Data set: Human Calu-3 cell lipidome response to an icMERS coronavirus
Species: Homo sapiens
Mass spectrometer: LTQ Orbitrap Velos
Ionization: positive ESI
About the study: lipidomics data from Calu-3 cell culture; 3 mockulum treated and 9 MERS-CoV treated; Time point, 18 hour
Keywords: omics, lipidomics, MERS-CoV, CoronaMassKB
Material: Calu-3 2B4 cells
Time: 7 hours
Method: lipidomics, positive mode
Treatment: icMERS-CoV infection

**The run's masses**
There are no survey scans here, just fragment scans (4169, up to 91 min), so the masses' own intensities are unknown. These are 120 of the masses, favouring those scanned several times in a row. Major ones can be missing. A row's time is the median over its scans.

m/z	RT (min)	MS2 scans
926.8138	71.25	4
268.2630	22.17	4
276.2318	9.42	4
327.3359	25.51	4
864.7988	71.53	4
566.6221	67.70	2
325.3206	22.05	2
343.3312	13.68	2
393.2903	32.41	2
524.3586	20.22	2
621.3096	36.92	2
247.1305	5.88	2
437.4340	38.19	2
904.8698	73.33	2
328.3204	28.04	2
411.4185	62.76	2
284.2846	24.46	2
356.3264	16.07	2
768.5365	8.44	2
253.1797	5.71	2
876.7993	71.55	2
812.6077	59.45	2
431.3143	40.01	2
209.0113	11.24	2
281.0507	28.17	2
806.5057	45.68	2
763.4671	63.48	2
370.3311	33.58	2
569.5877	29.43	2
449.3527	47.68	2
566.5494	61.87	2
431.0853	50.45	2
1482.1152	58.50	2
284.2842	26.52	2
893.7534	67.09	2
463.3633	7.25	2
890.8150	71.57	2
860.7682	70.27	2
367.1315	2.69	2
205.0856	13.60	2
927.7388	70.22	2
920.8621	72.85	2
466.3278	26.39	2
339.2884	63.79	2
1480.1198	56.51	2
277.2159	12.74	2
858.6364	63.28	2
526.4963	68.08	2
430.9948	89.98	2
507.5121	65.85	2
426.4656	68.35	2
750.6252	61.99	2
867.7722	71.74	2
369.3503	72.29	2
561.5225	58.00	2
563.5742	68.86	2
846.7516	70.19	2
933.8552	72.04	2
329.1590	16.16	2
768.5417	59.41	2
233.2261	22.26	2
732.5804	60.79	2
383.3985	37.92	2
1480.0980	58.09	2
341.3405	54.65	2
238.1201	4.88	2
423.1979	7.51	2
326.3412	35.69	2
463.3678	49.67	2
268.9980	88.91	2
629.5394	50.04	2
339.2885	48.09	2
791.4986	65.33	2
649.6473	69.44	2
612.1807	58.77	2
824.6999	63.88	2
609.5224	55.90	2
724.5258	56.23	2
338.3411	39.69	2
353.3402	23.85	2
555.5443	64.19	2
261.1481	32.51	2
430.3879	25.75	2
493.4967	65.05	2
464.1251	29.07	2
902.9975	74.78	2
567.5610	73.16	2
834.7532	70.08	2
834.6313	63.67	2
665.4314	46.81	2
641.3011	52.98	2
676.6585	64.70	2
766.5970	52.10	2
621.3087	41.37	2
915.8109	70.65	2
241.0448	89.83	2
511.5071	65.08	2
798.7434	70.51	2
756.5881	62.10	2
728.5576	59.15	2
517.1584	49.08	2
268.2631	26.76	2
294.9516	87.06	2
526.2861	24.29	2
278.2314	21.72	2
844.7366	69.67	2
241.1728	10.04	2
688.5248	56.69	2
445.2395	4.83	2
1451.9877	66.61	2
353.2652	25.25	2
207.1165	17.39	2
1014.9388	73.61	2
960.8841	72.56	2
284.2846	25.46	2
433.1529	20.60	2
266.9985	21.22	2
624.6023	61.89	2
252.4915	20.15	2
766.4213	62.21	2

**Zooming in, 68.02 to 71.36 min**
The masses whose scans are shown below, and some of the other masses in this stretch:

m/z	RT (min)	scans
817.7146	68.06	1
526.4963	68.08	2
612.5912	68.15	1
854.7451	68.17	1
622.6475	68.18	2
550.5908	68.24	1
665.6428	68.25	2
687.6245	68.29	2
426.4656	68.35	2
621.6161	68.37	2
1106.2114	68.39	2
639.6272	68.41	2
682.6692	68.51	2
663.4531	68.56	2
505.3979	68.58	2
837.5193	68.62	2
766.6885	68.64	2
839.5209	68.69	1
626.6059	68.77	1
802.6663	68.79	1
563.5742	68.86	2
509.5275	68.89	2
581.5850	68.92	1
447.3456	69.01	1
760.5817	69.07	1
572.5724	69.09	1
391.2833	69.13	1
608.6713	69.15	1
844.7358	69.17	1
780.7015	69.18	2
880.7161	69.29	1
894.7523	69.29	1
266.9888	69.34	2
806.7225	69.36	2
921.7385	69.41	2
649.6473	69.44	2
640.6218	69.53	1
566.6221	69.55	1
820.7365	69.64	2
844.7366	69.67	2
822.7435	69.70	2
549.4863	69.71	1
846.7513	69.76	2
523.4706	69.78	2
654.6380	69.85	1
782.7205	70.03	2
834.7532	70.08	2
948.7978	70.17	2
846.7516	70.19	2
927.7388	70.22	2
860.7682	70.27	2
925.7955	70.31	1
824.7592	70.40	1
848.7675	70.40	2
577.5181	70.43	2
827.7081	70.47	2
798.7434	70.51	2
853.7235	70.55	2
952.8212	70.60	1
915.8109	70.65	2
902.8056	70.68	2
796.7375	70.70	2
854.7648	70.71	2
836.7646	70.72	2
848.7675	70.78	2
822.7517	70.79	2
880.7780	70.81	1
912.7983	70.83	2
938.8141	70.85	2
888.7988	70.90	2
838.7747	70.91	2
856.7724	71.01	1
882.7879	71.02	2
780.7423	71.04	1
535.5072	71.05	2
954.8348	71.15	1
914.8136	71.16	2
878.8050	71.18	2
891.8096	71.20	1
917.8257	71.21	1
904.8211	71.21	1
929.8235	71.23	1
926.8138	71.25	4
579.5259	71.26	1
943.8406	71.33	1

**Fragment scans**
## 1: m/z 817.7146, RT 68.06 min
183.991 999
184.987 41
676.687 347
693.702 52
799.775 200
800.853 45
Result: Tentative composition C47H98N2O6P+.

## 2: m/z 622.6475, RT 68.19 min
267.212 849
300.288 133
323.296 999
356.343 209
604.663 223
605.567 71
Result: Tentative composition C41H84NO2+. A better scan would help confirm this.

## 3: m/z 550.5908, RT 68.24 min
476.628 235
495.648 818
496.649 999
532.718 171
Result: Tentative composition C37H76NO+. A better scan would help confirm this.

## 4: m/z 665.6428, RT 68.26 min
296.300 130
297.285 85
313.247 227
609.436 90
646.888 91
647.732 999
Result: Tentative composition C43H85O4+. A better scan would help confirm this. Much of the strong signal is not assigned to this ion.

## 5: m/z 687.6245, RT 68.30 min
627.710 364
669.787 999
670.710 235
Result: Tentative composition C43H84NaO4+. This ion alone may not settle the call.

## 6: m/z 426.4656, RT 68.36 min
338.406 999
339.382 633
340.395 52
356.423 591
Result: The ion is C28H60NO+. A better scan would help confirm this.

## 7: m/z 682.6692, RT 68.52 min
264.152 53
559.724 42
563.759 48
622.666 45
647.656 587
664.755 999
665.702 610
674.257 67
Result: Tentative composition C43H88NO4+.

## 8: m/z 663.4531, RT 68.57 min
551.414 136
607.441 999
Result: The ion is C42H64O4P+. A better scan would help confirm this. Much of the strong signal is not assigned to this ion.

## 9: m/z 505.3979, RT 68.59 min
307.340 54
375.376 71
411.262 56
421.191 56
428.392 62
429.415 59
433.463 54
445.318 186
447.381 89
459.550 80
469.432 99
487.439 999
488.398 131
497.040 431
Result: Tentative composition C30H53N2O4+. A better scan would help confirm this.

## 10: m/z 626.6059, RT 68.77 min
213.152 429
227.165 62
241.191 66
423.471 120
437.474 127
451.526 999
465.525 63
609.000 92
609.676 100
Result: Tentative composition C39H80NO4+. A better scan would help confirm this.

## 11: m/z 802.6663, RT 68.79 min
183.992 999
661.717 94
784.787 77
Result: Tentative composition C46H93NO7P+. Estimated probability 0.83. Class: Glycerophospholipids. A better scan would help confirm this.
Annotated peaks:
  183.992 = C7H5O4P+•

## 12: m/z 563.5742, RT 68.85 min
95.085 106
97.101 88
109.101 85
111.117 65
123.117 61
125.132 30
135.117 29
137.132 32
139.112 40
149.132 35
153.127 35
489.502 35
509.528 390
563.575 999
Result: Tentative composition C38H75O2+. A better scan would help confirm this. Estimated probability 0.79.
Annotated peaks:
  95.085 = C7H11+
  97.101 = C7H13+
  109.101 = C8H13+
  111.117 = C8H15+
  123.117 = C9H15+
  125.132 = C9H17+
  135.117 = C10H15+
  137.132 = C10H17+
  139.112 = C9H15O+
  149.132 = C11H17+
  153.127 = C10H17O+
  489.502 = C34H65O+
  509.528 = C34H69O2+
  563.575 = C38H75O2+ precursor

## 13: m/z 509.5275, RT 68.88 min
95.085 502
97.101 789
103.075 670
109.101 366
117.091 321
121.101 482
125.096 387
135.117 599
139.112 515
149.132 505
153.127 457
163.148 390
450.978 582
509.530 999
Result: Tentatively Methyl Tritriacontanoate, CCCCCCCCCCCCCCCCCCCCCCCCCCCCCCCCC(=O)OC or a related isomer (C34H68O2, [M+H]+). Estimated probability 0.51.
Structure candidates for C34H68O2 [M+H]+, most likely first:
  Methyl Tritriacontanoate, CCCCCCCCCCCCCCCCCCCCCCCCCCCCCCCCC(=O)OC, p=14%
  decyl tetracosanoate, CCCCCCCCCCCCCCCCCCCCCCCC(=O)OCCCCCCCCCC, p=8%
  octyl hexacosanoate, CCCCCCCCCCCCCCCCCCCCCCCCCC(=O)OCCCCCCCC, p=6%
  other, p=72%
Annotated peaks:
  95.085 = C7H11+
  97.101 = C7H13+
  103.075 = C5H11O2+
  109.101 = C8H13+
  117.091 = C6H13O2+
  121.101 = C9H13+
  125.096 = C8H13O+
  135.117 = C10H15+
  139.112 = C9H15O+
  149.132 = C11H17+
  153.127 = C10H17O+
  163.148 = C12H19+
  509.530 = C34H69O2+ precursor

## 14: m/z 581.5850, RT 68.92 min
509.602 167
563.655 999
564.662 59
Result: Tentative composition C38H77O3+. This ion alone may not settle the call. Much of the strong signal is not assigned to this ion.

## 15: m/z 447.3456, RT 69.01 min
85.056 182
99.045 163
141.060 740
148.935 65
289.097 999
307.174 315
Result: Tentative composition C28H47O4+. A better scan would help confirm this. Much of the strong signal is not assigned to this ion.

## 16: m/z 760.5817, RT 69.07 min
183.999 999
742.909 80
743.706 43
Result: Tentative composition C42H83NO8P+. A better scan would help confirm this.

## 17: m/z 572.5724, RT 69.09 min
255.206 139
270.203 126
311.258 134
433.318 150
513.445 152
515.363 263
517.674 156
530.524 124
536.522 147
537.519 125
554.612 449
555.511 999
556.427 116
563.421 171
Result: Tentative composition C37H75NNaO+. This ion alone may not settle the call.

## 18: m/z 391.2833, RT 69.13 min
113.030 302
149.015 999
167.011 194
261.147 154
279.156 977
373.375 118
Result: Tentative composition C24H39O4+. Much of the strong signal is not assigned to this ion.

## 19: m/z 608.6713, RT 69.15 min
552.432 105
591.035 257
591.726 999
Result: Tentative composition C41H86NO+. A better scan would help confirm this. Much of the strong signal is not assigned to this ion.

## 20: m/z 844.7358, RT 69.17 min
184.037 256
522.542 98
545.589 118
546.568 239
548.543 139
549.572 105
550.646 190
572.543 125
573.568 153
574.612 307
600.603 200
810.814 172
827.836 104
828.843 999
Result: Tentative composition C53H98NO6+.

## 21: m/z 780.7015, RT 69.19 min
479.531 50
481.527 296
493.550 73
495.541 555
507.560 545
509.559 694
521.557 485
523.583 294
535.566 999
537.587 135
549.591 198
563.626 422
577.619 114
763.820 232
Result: The ion is C48H94NO6+. A better scan would help confirm this.

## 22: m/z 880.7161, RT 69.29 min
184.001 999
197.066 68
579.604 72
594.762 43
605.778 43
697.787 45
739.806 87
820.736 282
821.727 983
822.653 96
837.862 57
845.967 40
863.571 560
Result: Tentative composition C52H99NO7P+. A better scan would help confirm this.

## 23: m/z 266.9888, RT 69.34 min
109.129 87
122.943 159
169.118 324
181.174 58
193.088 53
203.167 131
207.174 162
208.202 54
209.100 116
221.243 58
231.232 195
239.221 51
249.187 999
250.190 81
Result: Reads as inorganic or metal-containing ion. A better scan would help confirm this. Estimated probability 0.78.

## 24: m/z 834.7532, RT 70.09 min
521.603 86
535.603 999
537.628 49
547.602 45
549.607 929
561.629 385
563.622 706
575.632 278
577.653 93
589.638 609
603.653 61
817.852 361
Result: The ion is C52H100NO6+. A better scan would help confirm this.

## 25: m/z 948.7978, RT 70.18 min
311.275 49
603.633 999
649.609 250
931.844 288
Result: Tentative composition C61H106NO6+. A better scan would help confirm this. Estimated probability 0.82.
Annotated peaks:
  649.609 = C42H81O4+

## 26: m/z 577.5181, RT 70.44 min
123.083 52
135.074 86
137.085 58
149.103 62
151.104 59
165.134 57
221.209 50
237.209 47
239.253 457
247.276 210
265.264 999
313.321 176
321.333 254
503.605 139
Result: The ion is C37H69O4+. A better scan would help confirm this.

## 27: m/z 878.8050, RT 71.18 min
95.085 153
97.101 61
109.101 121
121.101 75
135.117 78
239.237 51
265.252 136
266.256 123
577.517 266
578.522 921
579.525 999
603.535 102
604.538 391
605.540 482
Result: Low-mass fragments fit 135.117 C10H15+, 121.101 C9H13+, 109.101 C8H13+, 97.101 C7H13+, 95.085 C7H11+. No formula scored well. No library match.

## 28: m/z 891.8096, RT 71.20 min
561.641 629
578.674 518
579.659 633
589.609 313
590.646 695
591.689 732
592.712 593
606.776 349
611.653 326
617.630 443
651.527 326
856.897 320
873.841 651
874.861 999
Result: Tentative composition C55H107N2O6+. This ion alone may not settle the call.

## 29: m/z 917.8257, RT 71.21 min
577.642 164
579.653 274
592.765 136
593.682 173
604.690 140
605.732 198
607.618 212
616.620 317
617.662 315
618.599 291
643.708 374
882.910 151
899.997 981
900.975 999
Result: Tentative composition C57H109N2O6+. A better scan would help confirm this.

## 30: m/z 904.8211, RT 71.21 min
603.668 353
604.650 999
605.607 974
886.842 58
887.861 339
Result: Tentative composition C57H108NO6+. The selected precursor is its M+2 isotope peak. Estimated probability 0.73.

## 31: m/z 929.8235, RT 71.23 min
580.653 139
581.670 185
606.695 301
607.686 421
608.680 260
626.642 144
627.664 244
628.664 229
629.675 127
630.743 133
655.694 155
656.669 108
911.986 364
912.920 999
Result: Tentative composition C58H109N2O6+. This ion alone may not settle the call.

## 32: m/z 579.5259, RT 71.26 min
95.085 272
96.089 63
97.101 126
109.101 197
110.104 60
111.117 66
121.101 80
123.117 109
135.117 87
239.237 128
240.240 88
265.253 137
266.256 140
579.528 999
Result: Low-mass fragments fit 135.117 C10H15+, 123.117 C9H15+, 121.101 C9H13+, 111.117 C8H15+, 109.101 C8H13+, 97.101 C7H13+, 95.085 C7H11+. No formula scored well. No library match.

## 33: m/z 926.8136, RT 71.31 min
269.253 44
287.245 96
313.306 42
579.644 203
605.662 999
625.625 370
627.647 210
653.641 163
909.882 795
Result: The ion is C59H108NO6+. A better scan would help confirm this.

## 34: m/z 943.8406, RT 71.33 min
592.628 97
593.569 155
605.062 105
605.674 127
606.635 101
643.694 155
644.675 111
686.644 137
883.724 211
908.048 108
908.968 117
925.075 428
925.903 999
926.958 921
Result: Tentative composition C59H111N2O6+. This ion alone may not settle the call. Much of the strong signal is not assigned to this ion.

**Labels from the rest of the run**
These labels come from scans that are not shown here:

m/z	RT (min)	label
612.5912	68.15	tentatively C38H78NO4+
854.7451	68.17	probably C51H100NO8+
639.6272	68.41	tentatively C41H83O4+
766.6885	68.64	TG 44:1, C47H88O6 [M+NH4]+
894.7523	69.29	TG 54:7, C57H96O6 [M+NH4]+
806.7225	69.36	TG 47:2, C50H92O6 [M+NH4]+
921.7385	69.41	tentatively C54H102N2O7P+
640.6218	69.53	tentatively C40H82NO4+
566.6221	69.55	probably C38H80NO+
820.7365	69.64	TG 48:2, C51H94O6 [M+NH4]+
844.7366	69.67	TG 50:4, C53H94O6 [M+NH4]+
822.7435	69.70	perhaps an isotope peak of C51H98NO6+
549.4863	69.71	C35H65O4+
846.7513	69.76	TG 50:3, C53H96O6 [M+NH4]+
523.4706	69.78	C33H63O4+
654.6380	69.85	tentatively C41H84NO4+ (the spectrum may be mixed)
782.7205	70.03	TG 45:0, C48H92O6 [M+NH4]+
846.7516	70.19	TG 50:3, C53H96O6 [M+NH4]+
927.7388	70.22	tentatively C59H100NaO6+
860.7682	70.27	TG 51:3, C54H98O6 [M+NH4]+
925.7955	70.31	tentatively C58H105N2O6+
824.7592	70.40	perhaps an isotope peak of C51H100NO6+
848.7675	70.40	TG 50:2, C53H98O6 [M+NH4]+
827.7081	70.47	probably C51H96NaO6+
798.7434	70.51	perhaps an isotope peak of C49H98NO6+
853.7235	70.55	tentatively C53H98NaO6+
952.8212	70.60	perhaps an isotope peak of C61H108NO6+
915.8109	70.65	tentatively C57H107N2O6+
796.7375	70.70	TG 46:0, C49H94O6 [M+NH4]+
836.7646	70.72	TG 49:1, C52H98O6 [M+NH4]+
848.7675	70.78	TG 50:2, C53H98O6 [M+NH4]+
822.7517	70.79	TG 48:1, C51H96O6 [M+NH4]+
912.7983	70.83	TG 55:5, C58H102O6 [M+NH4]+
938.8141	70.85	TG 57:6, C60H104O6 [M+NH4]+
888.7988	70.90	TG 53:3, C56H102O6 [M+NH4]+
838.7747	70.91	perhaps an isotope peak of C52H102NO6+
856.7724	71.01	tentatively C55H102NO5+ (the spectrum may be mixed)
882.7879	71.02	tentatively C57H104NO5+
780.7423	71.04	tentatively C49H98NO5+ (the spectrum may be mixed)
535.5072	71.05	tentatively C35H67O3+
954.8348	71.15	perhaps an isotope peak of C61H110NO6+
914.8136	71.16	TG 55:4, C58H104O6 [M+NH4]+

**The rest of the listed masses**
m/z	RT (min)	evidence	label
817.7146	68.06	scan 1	tentatively C47H98N2O6P+
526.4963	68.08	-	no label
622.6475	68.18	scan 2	tentatively C41H84NO2+
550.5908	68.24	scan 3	tentatively C37H76NO+
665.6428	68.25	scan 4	tentatively C43H85O4+ (the spectrum may be mixed)
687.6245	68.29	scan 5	tentatively C43H84NaO4+
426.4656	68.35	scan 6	probably C28H60NO+
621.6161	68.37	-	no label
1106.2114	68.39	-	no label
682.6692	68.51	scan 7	tentatively C43H88NO4+
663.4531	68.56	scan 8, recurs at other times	probably C42H64O4P+ (the spectrum may be mixed) (perhaps background, or a peak's tail)
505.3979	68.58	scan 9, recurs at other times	tentatively C30H53N2O4+ (perhaps background, or a peak's tail)
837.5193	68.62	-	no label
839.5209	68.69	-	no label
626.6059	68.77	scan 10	tentatively C39H80NO4+
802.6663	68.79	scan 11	tentatively C46H93NO7P+
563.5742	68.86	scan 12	tentatively C38H75O2+
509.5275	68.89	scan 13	tentatively Methyl Tritriacontanoate or an isomer, C34H68O2 [M+H]+
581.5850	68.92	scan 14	tentatively C38H77O3+ (the spectrum may be mixed)
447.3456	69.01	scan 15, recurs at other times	tentatively C28H47O4+ (the spectrum may be mixed) (perhaps background, or a peak's tail)
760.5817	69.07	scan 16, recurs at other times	tentatively C42H83NO8P+ (perhaps background, or a peak's tail)
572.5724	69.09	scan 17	tentatively C37H75NNaO+
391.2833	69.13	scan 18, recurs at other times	tentatively C24H39O4+ (the spectrum may be mixed) (perhaps background, or a peak's tail)
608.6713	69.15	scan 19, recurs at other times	tentatively C41H86NO+ (the spectrum may be mixed) (perhaps background, or a peak's tail)
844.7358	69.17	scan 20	tentatively C53H98NO6+
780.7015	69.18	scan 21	probably C48H94NO6+
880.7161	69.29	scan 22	tentatively C52H99NO7P+
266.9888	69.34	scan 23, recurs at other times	probably an inorganic or metal-containing ion (perhaps background, or a peak's tail)
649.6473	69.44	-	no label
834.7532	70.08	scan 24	probably C52H100NO6+
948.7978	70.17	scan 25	tentatively C61H106NO6+
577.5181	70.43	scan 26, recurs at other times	probably C37H69O4+ (perhaps background, or a peak's tail)
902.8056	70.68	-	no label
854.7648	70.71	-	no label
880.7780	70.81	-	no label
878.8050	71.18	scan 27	no label
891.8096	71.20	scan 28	tentatively C55H107N2O6+
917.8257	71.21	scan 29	tentatively C57H109N2O6+
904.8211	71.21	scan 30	perhaps an isotope peak of C57H108NO6+
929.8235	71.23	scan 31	tentatively C58H109N2O6+
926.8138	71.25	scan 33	probably C59H108NO6+
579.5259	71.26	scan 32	no label
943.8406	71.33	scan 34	tentatively C59H111N2O6+ (the spectrum may be mixed)